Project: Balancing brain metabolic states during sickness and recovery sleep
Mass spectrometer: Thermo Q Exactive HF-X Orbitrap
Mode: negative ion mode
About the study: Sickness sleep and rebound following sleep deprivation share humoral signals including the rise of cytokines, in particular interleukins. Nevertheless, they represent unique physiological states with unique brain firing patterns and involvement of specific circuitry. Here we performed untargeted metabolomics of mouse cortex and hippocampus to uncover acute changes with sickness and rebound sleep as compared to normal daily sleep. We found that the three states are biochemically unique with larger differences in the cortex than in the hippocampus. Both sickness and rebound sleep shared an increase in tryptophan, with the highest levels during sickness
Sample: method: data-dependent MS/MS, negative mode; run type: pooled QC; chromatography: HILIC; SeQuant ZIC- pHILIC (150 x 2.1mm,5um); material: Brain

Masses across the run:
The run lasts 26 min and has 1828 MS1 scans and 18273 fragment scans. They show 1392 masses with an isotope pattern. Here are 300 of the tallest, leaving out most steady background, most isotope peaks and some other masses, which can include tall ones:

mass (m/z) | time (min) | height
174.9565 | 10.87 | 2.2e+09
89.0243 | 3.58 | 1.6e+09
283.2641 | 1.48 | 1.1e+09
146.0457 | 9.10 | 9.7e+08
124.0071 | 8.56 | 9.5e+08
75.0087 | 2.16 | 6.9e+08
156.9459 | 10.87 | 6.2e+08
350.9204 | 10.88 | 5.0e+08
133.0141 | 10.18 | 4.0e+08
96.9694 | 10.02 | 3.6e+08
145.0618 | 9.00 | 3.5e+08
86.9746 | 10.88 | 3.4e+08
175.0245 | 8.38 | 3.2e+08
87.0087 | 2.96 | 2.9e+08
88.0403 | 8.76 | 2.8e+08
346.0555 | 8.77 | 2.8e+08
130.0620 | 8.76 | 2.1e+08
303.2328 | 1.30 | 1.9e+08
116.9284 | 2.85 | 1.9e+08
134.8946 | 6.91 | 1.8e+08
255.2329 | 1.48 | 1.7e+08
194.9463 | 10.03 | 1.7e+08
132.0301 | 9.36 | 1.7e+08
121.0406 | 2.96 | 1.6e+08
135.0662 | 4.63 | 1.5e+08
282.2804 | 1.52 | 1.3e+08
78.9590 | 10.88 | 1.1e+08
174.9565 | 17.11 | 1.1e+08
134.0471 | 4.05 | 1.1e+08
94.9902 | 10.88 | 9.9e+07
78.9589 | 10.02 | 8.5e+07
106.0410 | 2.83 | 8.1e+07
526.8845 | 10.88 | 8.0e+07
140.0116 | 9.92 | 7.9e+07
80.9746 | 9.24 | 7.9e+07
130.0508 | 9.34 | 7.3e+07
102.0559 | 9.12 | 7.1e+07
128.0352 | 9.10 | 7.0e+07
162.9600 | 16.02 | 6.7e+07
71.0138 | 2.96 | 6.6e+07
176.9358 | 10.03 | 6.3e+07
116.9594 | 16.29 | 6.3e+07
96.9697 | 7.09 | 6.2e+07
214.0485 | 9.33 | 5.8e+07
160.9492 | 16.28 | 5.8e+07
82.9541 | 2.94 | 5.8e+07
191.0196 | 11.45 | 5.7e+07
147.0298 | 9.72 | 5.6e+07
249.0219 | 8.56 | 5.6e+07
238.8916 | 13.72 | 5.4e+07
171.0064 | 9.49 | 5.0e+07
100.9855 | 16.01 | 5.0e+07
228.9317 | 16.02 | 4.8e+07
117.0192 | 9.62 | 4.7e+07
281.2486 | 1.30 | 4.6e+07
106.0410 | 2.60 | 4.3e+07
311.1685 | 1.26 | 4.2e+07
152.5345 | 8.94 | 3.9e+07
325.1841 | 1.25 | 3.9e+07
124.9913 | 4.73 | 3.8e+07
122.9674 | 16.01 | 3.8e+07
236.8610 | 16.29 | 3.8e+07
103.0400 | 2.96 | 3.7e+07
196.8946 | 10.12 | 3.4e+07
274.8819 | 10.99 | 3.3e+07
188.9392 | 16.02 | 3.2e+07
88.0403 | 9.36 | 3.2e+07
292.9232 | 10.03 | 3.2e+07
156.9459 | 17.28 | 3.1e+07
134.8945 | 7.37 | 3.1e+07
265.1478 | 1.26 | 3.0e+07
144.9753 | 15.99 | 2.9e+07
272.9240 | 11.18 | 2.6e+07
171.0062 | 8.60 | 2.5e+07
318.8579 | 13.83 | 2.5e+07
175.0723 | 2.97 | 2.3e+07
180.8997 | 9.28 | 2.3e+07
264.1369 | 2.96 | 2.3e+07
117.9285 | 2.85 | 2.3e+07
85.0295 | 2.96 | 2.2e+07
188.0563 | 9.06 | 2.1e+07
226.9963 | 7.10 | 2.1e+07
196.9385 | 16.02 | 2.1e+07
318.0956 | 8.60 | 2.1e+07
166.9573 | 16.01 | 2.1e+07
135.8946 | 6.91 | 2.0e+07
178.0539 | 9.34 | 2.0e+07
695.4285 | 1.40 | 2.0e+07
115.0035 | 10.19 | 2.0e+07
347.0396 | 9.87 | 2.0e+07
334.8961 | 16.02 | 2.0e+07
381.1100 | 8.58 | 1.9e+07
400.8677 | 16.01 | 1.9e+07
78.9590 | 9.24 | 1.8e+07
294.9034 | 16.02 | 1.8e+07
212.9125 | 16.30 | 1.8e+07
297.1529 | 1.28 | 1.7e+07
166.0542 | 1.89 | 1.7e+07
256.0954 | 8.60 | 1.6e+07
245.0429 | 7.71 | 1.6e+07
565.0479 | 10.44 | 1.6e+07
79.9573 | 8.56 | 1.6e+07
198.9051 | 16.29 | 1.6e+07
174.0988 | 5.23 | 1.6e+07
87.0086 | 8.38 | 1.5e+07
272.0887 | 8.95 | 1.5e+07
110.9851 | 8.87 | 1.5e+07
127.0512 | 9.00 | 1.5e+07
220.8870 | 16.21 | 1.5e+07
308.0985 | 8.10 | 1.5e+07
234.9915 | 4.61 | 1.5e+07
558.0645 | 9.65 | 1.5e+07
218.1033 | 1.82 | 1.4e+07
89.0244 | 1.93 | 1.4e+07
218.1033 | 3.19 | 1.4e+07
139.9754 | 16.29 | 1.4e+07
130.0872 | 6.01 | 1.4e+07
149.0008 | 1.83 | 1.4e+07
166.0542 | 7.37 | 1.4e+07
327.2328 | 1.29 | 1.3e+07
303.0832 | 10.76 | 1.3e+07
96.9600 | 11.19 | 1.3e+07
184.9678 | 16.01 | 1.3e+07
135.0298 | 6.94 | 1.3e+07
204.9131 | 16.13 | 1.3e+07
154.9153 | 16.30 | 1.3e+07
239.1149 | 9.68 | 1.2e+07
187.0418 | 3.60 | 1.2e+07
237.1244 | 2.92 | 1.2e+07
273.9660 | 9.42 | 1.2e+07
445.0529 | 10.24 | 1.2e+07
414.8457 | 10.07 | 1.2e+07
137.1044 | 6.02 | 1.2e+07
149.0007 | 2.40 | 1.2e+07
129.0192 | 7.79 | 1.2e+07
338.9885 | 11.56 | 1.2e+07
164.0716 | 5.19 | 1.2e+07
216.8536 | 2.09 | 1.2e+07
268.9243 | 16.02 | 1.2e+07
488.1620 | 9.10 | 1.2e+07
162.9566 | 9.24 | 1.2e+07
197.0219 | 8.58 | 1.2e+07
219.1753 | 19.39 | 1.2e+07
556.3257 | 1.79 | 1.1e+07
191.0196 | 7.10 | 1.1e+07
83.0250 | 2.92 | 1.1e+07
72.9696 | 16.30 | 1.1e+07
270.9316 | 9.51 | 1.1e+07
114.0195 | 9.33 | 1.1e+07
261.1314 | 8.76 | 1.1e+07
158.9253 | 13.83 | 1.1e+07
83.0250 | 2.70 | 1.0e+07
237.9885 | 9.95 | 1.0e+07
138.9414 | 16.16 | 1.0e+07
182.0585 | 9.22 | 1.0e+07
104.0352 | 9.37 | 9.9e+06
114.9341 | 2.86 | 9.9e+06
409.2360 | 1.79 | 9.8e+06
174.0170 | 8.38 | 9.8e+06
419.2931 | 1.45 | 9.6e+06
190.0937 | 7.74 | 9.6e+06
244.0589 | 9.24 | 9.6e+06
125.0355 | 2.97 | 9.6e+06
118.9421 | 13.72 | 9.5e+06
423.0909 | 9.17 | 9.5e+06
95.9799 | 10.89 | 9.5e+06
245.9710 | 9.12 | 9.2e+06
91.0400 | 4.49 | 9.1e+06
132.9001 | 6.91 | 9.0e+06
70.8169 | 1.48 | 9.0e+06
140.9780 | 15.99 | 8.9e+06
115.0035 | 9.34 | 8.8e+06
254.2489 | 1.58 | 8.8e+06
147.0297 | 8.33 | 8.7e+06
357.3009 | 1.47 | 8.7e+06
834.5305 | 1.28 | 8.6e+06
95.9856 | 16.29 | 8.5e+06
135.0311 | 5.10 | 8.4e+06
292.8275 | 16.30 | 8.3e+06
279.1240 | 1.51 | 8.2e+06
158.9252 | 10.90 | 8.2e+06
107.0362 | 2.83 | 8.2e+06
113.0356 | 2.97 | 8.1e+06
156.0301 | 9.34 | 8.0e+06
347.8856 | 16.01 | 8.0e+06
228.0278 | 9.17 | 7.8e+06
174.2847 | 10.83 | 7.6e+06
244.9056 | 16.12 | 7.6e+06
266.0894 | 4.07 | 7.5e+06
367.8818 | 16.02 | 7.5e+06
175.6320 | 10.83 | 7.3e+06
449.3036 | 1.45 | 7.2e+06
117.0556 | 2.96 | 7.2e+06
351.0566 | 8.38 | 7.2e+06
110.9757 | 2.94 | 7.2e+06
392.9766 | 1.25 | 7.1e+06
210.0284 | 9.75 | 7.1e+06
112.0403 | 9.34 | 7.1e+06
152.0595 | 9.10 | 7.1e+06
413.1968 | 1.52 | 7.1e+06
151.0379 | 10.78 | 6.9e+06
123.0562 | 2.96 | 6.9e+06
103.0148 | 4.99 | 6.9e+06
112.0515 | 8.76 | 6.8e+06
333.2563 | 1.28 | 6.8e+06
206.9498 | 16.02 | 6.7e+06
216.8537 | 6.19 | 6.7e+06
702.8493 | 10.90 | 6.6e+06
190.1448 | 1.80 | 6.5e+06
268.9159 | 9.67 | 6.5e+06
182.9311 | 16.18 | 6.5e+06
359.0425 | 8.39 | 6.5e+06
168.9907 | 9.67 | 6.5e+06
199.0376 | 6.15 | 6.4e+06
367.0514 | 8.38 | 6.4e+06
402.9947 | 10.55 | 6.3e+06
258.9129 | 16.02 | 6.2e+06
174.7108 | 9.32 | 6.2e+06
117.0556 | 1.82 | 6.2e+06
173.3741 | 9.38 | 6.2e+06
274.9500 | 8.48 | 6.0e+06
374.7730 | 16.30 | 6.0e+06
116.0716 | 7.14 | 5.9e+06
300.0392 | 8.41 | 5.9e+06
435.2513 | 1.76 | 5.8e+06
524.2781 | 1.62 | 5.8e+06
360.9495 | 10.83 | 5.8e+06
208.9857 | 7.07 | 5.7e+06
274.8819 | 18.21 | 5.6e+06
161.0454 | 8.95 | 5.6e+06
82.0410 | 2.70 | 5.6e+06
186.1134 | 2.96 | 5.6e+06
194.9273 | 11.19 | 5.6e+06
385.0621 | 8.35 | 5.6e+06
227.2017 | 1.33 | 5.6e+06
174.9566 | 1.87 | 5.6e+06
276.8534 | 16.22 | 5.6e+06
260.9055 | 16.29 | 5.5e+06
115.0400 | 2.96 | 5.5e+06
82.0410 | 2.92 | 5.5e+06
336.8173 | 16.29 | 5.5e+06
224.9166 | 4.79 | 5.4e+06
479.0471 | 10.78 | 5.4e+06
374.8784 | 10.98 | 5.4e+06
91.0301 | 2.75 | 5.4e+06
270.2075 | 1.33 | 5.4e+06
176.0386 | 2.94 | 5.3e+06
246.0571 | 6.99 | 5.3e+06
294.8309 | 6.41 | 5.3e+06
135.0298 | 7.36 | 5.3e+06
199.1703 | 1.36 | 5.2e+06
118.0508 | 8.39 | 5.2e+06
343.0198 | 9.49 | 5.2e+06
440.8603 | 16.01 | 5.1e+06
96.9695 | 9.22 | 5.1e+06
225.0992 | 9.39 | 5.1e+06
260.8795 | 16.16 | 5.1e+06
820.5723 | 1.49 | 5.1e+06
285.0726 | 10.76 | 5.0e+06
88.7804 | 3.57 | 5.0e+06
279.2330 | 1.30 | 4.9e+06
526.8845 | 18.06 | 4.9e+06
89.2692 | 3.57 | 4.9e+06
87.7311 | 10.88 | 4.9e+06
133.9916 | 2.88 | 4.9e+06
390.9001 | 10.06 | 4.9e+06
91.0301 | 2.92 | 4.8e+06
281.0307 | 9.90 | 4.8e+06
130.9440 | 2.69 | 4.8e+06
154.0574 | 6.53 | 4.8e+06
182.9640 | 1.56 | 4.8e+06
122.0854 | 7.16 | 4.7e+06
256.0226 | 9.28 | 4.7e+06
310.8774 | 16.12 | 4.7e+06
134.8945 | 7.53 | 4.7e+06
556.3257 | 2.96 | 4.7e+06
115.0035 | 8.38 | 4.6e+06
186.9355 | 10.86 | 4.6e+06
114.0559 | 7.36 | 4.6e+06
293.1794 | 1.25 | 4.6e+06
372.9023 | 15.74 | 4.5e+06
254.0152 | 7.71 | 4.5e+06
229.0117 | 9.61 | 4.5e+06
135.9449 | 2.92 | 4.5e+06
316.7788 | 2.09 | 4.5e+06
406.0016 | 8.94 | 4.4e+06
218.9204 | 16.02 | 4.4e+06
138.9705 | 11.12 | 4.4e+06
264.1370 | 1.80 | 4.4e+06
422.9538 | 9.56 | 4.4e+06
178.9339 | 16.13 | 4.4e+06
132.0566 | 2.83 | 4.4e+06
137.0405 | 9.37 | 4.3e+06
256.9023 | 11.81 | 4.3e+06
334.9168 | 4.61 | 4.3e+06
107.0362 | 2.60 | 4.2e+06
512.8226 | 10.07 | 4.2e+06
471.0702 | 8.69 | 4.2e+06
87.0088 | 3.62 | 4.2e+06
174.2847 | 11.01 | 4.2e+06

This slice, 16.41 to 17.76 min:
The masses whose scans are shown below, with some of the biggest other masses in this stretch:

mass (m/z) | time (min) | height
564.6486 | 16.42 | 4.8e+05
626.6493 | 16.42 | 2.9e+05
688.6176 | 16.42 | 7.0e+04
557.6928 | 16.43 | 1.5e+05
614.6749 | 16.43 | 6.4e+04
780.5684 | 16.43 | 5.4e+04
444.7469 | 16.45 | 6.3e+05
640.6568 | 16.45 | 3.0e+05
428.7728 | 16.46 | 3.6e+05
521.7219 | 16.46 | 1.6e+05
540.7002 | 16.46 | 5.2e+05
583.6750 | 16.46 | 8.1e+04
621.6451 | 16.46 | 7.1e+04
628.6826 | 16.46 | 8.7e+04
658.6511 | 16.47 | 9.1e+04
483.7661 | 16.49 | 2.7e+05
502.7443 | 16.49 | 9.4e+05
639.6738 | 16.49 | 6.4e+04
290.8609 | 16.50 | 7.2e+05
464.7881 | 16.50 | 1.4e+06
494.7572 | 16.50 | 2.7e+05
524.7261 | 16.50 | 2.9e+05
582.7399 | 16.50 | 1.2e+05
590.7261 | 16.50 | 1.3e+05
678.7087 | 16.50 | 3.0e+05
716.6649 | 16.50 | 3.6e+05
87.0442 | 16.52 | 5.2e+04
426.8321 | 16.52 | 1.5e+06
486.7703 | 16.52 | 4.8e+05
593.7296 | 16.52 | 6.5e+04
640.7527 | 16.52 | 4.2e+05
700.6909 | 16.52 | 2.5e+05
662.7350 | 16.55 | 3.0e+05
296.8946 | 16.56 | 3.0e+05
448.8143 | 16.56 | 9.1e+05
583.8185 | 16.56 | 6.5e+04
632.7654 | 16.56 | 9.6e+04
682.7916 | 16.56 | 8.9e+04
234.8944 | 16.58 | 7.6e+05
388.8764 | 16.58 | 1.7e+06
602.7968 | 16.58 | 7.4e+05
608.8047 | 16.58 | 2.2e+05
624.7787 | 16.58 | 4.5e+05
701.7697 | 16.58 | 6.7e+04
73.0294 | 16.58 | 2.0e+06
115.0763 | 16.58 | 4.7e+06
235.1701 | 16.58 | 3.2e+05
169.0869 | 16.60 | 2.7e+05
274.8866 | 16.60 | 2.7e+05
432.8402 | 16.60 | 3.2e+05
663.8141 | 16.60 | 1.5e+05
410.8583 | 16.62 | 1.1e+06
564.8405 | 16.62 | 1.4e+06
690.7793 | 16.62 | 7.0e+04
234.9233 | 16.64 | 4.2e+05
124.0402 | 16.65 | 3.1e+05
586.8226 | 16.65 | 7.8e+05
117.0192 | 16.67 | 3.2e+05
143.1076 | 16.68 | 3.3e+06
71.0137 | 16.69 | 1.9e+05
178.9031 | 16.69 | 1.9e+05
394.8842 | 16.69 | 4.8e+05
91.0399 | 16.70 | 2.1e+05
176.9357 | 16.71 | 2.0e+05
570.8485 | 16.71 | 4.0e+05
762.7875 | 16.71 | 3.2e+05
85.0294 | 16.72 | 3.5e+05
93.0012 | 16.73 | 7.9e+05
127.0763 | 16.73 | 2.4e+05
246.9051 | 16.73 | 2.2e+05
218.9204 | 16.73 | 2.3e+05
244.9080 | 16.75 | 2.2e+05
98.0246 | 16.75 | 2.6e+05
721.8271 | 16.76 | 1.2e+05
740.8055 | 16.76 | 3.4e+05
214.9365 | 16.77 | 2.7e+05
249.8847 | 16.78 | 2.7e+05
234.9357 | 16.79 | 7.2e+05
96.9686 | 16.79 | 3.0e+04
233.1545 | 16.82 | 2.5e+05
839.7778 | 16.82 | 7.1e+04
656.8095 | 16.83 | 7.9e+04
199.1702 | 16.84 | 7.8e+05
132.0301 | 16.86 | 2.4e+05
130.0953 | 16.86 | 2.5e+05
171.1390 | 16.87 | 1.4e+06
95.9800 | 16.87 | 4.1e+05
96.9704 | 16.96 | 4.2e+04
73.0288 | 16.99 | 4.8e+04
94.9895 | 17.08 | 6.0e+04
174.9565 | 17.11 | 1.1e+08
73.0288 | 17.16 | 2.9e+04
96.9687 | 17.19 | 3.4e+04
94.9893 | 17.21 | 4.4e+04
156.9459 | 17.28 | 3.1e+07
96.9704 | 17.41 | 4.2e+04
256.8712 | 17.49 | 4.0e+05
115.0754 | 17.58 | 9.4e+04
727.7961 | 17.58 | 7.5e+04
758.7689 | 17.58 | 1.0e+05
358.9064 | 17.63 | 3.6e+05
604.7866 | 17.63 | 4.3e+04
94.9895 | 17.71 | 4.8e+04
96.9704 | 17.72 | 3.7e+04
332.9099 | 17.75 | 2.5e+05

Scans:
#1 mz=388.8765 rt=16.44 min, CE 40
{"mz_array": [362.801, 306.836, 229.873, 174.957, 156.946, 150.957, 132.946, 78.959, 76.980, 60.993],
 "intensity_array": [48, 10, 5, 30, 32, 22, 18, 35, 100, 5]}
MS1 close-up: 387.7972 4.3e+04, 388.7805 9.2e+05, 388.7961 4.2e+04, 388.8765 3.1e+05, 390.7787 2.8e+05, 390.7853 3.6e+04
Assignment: Likely inorganic or metal-containing ion. (p = 0.80) The spectrum may be mixed.

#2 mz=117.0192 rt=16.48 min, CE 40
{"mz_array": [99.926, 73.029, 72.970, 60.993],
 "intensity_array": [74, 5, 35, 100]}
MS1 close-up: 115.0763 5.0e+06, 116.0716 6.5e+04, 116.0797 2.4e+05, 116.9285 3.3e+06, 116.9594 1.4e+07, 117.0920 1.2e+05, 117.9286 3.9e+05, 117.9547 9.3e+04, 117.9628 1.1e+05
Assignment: Ion formula probably C4H5O4-. The spectrum may be mixed.

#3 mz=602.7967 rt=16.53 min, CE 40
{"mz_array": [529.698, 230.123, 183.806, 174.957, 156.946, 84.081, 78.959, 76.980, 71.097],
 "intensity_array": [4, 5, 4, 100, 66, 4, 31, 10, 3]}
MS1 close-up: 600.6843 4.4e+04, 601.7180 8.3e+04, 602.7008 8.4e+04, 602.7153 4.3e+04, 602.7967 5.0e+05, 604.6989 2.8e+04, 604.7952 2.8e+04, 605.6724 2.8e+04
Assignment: Likely inorganic or metal-containing ion. (p = 0.80)

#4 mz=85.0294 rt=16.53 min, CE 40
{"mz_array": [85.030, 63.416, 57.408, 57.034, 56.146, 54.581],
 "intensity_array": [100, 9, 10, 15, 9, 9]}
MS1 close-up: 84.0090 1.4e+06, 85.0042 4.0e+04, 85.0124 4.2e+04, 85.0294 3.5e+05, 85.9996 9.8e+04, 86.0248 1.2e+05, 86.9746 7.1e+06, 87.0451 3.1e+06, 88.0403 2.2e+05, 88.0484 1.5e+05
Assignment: Ion formula C4H5O2-; adduct and structure open. Possibly formed in the source.

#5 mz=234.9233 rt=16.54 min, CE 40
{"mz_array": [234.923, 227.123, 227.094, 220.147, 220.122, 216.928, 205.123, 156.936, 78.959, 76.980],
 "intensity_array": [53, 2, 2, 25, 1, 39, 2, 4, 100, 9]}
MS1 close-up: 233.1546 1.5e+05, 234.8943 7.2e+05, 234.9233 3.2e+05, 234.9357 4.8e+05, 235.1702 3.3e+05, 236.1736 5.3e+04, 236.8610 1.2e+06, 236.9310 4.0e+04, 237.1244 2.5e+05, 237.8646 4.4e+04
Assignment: Likely inorganic or metal-containing ion. (p = 0.80) The spectrum may be mixed.

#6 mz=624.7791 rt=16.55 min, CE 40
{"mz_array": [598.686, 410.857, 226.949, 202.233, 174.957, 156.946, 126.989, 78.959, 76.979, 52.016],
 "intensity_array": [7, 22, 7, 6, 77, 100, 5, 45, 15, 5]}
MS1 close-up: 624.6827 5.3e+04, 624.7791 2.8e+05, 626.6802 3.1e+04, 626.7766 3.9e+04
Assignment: Likely inorganic or metal-containing ion. (p = 0.80)

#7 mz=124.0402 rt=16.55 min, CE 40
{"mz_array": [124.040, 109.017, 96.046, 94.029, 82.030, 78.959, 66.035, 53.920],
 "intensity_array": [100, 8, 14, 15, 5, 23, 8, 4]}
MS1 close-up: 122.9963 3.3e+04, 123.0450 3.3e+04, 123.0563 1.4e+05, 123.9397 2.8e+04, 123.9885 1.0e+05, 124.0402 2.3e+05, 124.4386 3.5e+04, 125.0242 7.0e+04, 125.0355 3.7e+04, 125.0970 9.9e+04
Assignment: Ion formula C6H6NO2-; adduct and structure open. (p = 1.00).
Peak assignments:
  66.035: C4H4N- loss of C2H2O2
  82.030: C4H4NO- loss of C2H2O
  94.029: C5H4NO- loss of CH2O
  96.046: C5H6NO- loss of CO
  109.017: C5H3NO2-•
  124.040: precursor

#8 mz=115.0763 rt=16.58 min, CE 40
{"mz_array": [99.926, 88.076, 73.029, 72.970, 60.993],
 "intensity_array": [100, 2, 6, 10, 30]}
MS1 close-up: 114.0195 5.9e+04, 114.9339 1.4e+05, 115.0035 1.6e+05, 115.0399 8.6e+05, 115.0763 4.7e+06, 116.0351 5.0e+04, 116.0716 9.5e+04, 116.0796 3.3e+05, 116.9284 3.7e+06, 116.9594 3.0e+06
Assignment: Ion formula probably C6H11O2-. Some main peaks are unassigned, so the spectrum may be mixed.

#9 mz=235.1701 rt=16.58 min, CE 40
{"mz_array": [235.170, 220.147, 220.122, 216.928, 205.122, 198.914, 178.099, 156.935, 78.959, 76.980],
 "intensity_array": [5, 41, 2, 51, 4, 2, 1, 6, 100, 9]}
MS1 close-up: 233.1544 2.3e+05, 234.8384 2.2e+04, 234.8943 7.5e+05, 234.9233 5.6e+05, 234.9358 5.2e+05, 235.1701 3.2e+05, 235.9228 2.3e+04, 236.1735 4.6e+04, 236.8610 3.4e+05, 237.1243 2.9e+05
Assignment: Likely formula C15H24O2 ([M-H]-, ion C15H23O2-). Some main peaks are unassigned, so the spectrum may be mixed. The spectrum may be mixed.

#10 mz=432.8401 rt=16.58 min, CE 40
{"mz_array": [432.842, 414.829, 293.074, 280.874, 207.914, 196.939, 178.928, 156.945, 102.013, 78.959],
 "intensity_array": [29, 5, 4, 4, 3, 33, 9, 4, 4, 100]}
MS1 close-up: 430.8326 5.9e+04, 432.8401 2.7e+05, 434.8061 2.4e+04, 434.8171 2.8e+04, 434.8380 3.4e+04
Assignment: Likely inorganic or metal-containing ion. (p = 0.80)

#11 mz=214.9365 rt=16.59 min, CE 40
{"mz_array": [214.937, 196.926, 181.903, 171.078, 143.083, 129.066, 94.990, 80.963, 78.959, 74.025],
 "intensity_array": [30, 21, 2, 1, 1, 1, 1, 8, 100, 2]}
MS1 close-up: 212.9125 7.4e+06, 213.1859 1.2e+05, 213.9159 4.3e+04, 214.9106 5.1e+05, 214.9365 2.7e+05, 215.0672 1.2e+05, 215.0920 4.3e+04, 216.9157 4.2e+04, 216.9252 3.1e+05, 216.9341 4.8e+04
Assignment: Likely inorganic or metal-containing ion. (p = 0.80) The spectrum may be mixed.

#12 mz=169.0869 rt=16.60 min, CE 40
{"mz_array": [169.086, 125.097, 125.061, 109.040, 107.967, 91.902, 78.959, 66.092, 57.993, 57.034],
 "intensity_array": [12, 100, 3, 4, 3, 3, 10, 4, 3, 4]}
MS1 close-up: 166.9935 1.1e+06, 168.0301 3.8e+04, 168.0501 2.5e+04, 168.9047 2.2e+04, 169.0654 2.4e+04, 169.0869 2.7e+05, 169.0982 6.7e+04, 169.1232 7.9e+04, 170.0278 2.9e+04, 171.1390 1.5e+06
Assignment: Likely formula C9H14O3 ([M-H]-, ion C9H13O3-). A better scan would help confirm this. (p = 0.92).
Candidates for C9H14O3 [M-H]-, with the chance of each:
  1,2,2-trimethyl-4-oxocyclopentane-1-carboxylic acid, CC1(C)CC(=O)CC1(C)C(=O)O 11%
  CC(=O)C1CC(C(=O)O)C1(C)C 6%
  2,2-dimethyl-4-oxocyclohexane-1-carboxylic acid, CC1(C)CC(=O)CCC1C(=O)O 3%
  none of these 80%
Peak assignments:
  57.034: C3H5O-
  125.097: C8H13O- loss of CO2
  169.086: precursor

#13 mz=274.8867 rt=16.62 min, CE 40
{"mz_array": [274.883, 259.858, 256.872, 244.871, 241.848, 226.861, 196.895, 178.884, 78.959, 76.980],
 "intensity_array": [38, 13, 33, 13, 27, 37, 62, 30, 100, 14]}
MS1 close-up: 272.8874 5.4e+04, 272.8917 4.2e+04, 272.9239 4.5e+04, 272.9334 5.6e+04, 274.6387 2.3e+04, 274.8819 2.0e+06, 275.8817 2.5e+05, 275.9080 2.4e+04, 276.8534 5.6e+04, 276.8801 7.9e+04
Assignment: Likely inorganic or metal-containing ion. (p = 0.80) The spectrum may be mixed.

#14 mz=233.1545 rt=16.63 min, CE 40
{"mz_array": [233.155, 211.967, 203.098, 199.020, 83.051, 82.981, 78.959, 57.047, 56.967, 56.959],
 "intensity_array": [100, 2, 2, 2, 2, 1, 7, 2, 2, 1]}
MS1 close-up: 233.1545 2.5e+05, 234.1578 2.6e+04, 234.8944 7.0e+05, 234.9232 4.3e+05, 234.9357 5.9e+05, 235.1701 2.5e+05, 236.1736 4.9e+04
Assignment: Ion formula probably C15H21O2-.

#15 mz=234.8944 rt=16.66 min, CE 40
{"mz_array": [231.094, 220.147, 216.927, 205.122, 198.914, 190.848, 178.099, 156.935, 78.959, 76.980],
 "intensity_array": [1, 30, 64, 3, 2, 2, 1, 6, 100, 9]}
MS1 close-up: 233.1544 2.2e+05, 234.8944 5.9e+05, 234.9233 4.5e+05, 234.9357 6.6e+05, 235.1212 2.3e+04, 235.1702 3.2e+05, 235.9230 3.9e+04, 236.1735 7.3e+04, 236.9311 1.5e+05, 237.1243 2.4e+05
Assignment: Likely inorganic or metal-containing ion. (p = 0.80) The spectrum may be mixed.

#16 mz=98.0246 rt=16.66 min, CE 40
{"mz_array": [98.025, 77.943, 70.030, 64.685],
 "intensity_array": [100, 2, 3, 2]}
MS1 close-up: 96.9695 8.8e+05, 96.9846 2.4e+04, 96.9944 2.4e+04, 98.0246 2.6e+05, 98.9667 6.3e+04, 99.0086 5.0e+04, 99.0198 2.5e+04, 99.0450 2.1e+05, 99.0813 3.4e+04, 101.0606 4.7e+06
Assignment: Ion formula C4H4NO2-; adduct and structure open. A better scan would help confirm this.

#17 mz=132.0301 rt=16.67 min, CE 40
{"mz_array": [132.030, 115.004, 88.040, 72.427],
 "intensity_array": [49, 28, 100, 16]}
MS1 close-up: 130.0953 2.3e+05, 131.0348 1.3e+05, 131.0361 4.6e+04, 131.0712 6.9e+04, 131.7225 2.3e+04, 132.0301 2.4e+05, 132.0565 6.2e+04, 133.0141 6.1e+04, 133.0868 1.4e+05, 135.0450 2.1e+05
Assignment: Ion formula C4H6NO4-; adduct and structure open. (p = 1.00). Likely class: Carboxylic acids and derivatives.
Peak assignments:
  88.040: C3H6NO2- loss of CO2
  115.004: C4H3O4- loss of NH3
  132.030: precursor

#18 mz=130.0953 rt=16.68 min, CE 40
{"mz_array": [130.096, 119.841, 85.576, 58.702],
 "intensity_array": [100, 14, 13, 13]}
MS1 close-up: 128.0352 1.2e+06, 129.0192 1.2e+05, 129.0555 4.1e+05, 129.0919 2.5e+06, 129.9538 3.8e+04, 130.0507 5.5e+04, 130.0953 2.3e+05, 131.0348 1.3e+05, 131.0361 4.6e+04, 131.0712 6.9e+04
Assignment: Ion formula probably C7H13O2-. What was isolated is the M+1 isotope of that ion.

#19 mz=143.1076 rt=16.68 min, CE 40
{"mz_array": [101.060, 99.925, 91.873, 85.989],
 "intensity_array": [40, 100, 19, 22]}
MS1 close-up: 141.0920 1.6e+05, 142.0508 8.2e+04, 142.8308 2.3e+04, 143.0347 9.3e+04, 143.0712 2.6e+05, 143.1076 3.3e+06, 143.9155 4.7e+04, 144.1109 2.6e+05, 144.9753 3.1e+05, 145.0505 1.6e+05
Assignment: Likely formula C8H16O2 ([M-H]-, ion C8H15O2-). Some main peaks are unassigned, so the spectrum may be mixed.

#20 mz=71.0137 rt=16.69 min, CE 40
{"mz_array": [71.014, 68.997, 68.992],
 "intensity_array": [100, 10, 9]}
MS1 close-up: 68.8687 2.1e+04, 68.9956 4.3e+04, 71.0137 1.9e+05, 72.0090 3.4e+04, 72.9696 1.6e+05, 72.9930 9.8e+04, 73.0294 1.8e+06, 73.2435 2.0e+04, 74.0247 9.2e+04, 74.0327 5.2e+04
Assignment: Ion formula C3H3O2-; adduct and structure open. Possibly formed in the source.

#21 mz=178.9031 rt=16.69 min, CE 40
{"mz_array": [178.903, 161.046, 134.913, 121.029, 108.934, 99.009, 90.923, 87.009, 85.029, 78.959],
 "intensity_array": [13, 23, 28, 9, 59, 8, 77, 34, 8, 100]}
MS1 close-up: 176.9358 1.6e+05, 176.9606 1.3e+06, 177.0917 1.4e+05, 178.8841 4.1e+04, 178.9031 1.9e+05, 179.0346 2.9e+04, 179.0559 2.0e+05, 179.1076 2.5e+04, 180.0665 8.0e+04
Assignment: Unknown. The spectrum may be mixed.

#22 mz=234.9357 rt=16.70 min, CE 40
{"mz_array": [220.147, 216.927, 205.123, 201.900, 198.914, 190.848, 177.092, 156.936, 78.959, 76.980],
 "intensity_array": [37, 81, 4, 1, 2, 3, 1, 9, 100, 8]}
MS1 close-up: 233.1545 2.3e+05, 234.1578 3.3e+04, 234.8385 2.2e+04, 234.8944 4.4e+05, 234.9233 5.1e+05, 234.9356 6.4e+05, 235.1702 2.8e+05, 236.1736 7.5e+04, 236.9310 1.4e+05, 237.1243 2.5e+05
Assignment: Likely inorganic or metal-containing ion. (p = 0.80) The spectrum may be mixed.

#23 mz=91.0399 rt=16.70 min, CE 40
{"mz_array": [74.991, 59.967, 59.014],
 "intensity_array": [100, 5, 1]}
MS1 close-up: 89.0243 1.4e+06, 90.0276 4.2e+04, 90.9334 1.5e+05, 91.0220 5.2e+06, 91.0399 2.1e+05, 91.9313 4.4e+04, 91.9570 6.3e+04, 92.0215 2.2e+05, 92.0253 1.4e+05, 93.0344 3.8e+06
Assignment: Likely formula C3H8O3 ([M-H]-, ion C3H7O3-). Some main peaks are unassigned, so the spectrum may be mixed. The spectrum may be mixed.

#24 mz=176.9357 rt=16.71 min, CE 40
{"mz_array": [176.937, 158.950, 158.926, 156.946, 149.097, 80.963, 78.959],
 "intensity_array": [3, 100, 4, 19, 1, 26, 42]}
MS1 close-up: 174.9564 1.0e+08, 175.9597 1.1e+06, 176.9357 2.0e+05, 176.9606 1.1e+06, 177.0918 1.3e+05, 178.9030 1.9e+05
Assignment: Likely inorganic or metal-containing ion. (p = 0.80) The spectrum may be mixed.

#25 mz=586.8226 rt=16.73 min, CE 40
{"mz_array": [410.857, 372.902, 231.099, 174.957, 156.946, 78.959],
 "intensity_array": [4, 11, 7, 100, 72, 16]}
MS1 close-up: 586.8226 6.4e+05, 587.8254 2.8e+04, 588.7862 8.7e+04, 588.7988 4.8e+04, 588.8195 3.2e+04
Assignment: Likely inorganic or metal-containing ion. (p = 0.80)

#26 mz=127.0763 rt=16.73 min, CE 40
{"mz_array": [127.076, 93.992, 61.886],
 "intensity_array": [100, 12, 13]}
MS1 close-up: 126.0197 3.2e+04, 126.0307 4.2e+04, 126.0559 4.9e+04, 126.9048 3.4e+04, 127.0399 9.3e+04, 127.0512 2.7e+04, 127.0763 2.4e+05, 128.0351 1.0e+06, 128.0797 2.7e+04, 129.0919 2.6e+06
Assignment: Ion formula probably C7H11O2-. Possibly formed in the source.

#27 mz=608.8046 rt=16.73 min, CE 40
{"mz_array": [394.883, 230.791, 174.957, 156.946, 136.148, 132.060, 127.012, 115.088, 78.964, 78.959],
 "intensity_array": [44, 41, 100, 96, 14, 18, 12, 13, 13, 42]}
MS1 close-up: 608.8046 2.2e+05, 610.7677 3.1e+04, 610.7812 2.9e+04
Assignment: Likely inorganic or metal-containing ion. (p = 0.80)

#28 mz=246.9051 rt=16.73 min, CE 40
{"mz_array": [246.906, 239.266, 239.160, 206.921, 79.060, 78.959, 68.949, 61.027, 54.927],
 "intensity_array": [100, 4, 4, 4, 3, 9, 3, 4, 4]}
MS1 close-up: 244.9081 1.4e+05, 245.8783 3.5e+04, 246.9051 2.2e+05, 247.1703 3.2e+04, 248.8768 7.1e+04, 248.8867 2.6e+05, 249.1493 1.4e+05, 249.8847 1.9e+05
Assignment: Ion formula probably C8Cl3N2O-. What was isolated is the M+2 isotope of that ion.

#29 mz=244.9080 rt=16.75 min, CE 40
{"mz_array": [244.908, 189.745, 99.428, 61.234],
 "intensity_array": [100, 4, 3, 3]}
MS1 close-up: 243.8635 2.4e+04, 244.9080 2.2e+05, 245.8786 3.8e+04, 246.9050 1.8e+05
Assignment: Ion formula probably C8Cl3N2O-. A better scan would help confirm this.

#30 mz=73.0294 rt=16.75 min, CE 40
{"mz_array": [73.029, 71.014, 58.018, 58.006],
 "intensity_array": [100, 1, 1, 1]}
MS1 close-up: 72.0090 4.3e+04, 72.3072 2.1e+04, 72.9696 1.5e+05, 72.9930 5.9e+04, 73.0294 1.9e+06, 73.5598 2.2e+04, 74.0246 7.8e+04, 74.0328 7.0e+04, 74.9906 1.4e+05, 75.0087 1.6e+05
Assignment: Likely formula C3H6O2 ([M-H]-, ion C3H5O2-).

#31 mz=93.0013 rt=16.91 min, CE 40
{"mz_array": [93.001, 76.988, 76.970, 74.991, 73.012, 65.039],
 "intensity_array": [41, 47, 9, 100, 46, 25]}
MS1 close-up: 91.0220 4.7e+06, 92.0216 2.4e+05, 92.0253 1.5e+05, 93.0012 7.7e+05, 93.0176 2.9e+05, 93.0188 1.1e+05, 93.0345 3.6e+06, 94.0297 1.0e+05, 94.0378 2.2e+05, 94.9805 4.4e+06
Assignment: Ion formula probably C2H5O2S-. This ion alone may not settle the call. The spectrum may be mixed.

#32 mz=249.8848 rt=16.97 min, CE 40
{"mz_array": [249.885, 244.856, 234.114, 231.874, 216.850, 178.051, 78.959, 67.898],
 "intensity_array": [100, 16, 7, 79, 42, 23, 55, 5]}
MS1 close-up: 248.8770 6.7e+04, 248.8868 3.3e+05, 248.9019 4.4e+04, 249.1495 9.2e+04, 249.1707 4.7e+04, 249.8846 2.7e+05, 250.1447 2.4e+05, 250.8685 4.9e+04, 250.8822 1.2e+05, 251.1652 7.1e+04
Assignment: Likely inorganic or metal-containing ion. (p = 0.80) The spectrum may be mixed.

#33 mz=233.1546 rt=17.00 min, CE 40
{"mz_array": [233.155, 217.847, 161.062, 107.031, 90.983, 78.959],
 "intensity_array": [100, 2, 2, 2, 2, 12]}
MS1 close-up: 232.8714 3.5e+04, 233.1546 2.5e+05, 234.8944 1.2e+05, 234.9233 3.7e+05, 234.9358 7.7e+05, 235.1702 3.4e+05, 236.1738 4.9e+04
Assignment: Likely formula C15H22O2 ([M-H]-, ion C15H21O2-).

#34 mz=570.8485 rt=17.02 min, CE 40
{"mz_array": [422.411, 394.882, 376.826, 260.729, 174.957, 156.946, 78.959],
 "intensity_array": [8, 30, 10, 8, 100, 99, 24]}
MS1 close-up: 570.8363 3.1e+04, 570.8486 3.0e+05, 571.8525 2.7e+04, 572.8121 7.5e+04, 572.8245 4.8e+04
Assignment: Likely inorganic or metal-containing ion. (p = 0.80)

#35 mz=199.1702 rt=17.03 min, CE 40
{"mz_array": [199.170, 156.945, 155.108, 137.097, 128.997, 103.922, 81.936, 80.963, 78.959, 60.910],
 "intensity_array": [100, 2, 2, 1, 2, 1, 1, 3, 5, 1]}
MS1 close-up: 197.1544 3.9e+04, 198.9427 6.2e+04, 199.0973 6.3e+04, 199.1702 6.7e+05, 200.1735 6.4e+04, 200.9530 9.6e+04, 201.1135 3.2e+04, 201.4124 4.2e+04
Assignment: Likely formula C12H24O2 ([M-H]-, ion C12H23O2-).

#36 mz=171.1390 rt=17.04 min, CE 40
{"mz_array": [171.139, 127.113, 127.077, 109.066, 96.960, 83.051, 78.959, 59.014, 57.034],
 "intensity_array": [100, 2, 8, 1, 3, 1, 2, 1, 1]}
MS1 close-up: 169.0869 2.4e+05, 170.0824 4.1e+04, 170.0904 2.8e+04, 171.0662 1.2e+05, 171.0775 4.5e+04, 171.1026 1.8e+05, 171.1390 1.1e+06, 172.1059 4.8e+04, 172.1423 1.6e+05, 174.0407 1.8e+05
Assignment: Likely formula C10H20O2 ([M-H]-, ion C10H19O2-). (p = 0.98).
Peak assignments:
  57.034: C3H5O-
  59.014: C2H3O2-
  83.051: C5H7O- loss of C5H12O
  109.066: C7H9O-
  127.077: C7H11O2- loss of C3H8
  127.113: C8H15O- loss of C2H4O
  171.139: precursor

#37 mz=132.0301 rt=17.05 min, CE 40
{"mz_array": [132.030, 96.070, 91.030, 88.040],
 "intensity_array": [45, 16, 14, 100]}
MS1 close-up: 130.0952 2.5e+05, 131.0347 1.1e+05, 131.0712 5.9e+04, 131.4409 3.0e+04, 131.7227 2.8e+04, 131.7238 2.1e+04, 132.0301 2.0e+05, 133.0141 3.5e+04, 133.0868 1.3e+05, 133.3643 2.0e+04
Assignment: Ion formula C4H6NO4-; adduct and structure open. (p = 1.00).
Peak assignments:
  88.040: C3H6NO2- loss of CO2
  132.030: precursor

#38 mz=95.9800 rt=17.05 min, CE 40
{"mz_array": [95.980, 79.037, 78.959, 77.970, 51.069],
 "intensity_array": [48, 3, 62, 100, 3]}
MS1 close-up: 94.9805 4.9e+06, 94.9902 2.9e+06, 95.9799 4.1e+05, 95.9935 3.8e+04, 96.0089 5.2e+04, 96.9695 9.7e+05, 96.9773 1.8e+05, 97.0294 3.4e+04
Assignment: Likely inorganic or metal-containing ion. (p = 0.65)

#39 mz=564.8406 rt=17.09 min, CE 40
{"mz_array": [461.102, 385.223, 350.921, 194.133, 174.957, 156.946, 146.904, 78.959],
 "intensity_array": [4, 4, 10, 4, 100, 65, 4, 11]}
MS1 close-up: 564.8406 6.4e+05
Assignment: Likely inorganic or metal-containing ion. (p = 0.80)

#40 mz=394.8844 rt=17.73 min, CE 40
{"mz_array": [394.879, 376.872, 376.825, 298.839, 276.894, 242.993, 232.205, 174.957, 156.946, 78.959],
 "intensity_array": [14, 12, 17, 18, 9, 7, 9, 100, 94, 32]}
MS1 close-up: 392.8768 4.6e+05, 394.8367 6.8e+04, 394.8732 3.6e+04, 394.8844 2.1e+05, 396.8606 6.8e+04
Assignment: Likely inorganic or metal-containing ion. (p = 0.80)

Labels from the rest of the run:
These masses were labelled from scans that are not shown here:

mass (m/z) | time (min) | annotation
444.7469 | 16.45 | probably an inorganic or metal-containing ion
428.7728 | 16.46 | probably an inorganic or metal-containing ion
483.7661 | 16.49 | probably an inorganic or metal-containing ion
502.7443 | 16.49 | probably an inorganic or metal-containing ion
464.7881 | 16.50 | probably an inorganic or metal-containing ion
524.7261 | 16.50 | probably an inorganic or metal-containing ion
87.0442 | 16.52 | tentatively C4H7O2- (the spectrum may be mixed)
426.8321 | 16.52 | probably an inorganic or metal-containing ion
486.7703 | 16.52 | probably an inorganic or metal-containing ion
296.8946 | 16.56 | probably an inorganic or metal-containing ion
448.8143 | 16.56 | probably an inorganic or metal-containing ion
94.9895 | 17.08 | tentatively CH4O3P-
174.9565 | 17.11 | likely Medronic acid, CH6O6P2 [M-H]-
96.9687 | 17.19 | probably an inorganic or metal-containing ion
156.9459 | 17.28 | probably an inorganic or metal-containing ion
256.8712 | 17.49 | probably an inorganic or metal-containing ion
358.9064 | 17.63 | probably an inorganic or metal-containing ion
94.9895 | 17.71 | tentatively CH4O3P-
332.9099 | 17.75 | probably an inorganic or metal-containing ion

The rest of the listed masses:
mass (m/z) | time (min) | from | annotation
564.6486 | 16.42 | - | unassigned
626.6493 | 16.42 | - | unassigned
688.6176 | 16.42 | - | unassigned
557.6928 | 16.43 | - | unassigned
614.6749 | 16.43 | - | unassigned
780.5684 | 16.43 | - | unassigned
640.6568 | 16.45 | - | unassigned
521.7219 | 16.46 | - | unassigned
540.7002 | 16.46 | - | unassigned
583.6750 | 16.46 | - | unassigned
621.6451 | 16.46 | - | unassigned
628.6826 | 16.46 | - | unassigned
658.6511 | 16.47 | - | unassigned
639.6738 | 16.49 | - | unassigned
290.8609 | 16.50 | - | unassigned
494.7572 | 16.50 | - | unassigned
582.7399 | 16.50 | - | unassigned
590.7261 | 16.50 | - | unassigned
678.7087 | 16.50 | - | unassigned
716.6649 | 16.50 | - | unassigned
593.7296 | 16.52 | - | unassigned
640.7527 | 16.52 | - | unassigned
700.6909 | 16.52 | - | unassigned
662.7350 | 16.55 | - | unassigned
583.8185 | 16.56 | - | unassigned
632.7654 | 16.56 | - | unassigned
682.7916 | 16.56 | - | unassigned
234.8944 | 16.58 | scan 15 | probably an inorganic or metal-containing ion
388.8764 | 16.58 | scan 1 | probably an inorganic or metal-containing ion
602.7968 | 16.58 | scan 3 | probably an inorganic or metal-containing ion
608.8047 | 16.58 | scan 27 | probably an inorganic or metal-containing ion
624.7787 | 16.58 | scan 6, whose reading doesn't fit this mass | unassigned
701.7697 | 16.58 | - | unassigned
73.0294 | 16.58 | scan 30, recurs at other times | probably C3H6O2 [M-H]- (perhaps background, or a peak's tail)
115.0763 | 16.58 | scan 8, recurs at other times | tentatively C6H11O2- (the spectrum may be mixed) (perhaps background, or a peak's tail)
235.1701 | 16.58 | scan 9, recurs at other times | probably C15H24O2 [M-H]- (the spectrum may be mixed) (perhaps background, or a peak's tail)
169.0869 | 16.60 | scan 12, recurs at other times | probably C9H14O3 [M-H]- (perhaps background, or a peak's tail)
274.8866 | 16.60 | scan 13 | probably an inorganic or metal-containing ion
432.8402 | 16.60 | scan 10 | probably an inorganic or metal-containing ion
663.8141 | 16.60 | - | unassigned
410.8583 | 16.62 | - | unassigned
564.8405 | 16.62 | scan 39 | probably an inorganic or metal-containing ion
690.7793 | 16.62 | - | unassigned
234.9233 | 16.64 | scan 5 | probably an inorganic or metal-containing ion
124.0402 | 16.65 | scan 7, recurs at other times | C6H6NO2- (perhaps background, or a peak's tail)
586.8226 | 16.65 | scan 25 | probably an inorganic or metal-containing ion
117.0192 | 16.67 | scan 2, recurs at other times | tentatively C4H5O4- (the spectrum may be mixed) (perhaps background, or a peak's tail)
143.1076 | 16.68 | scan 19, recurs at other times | probably C8H16O2 [M-H]- (the spectrum may be mixed) (perhaps background, or a peak's tail)
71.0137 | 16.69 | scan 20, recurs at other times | probably C3H3O2- (perhaps background, or a peak's tail)
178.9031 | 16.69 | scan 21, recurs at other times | unassigned (perhaps background, or a peak's tail)
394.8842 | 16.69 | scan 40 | probably an inorganic or metal-containing ion
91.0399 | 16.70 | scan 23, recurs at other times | probably C3H8O3 [M-H]- (the spectrum may be mixed) (perhaps background, or a peak's tail)
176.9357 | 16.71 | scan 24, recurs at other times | probably an inorganic or metal-containing ion (perhaps background, or a peak's tail)
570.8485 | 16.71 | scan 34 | probably an inorganic or metal-containing ion
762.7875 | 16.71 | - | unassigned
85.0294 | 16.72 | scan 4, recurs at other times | probably C4H5O2- (perhaps background, or a peak's tail)
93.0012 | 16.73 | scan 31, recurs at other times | tentatively C2H5O2S- (the spectrum may be mixed) (perhaps background, or a peak's tail)
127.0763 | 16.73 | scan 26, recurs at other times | tentatively C7H11O2- (perhaps background, or a peak's tail)
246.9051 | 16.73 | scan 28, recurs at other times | perhaps an isotope peak of C8Cl3N2O- (perhaps background, or a peak's tail)
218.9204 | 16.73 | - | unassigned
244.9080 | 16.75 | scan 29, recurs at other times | tentatively C8Cl3N2O- (perhaps background, or a peak's tail)
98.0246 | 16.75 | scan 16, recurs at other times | probably C4H4NO2- (perhaps background, or a peak's tail)
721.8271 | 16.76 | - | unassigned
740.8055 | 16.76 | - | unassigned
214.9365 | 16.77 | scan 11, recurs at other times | probably an inorganic or metal-containing ion (perhaps background, or a peak's tail)
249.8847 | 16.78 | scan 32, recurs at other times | probably an inorganic or metal-containing ion (perhaps background, or a peak's tail)
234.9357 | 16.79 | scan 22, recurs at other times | probably an inorganic or metal-containing ion (perhaps background, or a peak's tail)
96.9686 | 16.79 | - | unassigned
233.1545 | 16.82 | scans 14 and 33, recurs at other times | probably C15H22O2 [M-H]- (perhaps background, or a peak's tail)
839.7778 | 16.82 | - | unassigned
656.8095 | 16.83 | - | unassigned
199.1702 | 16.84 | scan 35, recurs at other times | probably C12H24O2 [M-H]- (perhaps background, or a peak's tail)
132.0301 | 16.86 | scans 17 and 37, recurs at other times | C4H6NO4- (perhaps background, or a peak's tail)
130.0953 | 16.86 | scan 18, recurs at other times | perhaps an isotope peak of C7H13O2- (perhaps background, or a peak's tail)
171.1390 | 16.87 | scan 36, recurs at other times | probably C10H20O2 [M-H]- (perhaps background, or a peak's tail)
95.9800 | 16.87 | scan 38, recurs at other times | probably an inorganic or metal-containing ion (perhaps background, or a peak's tail)
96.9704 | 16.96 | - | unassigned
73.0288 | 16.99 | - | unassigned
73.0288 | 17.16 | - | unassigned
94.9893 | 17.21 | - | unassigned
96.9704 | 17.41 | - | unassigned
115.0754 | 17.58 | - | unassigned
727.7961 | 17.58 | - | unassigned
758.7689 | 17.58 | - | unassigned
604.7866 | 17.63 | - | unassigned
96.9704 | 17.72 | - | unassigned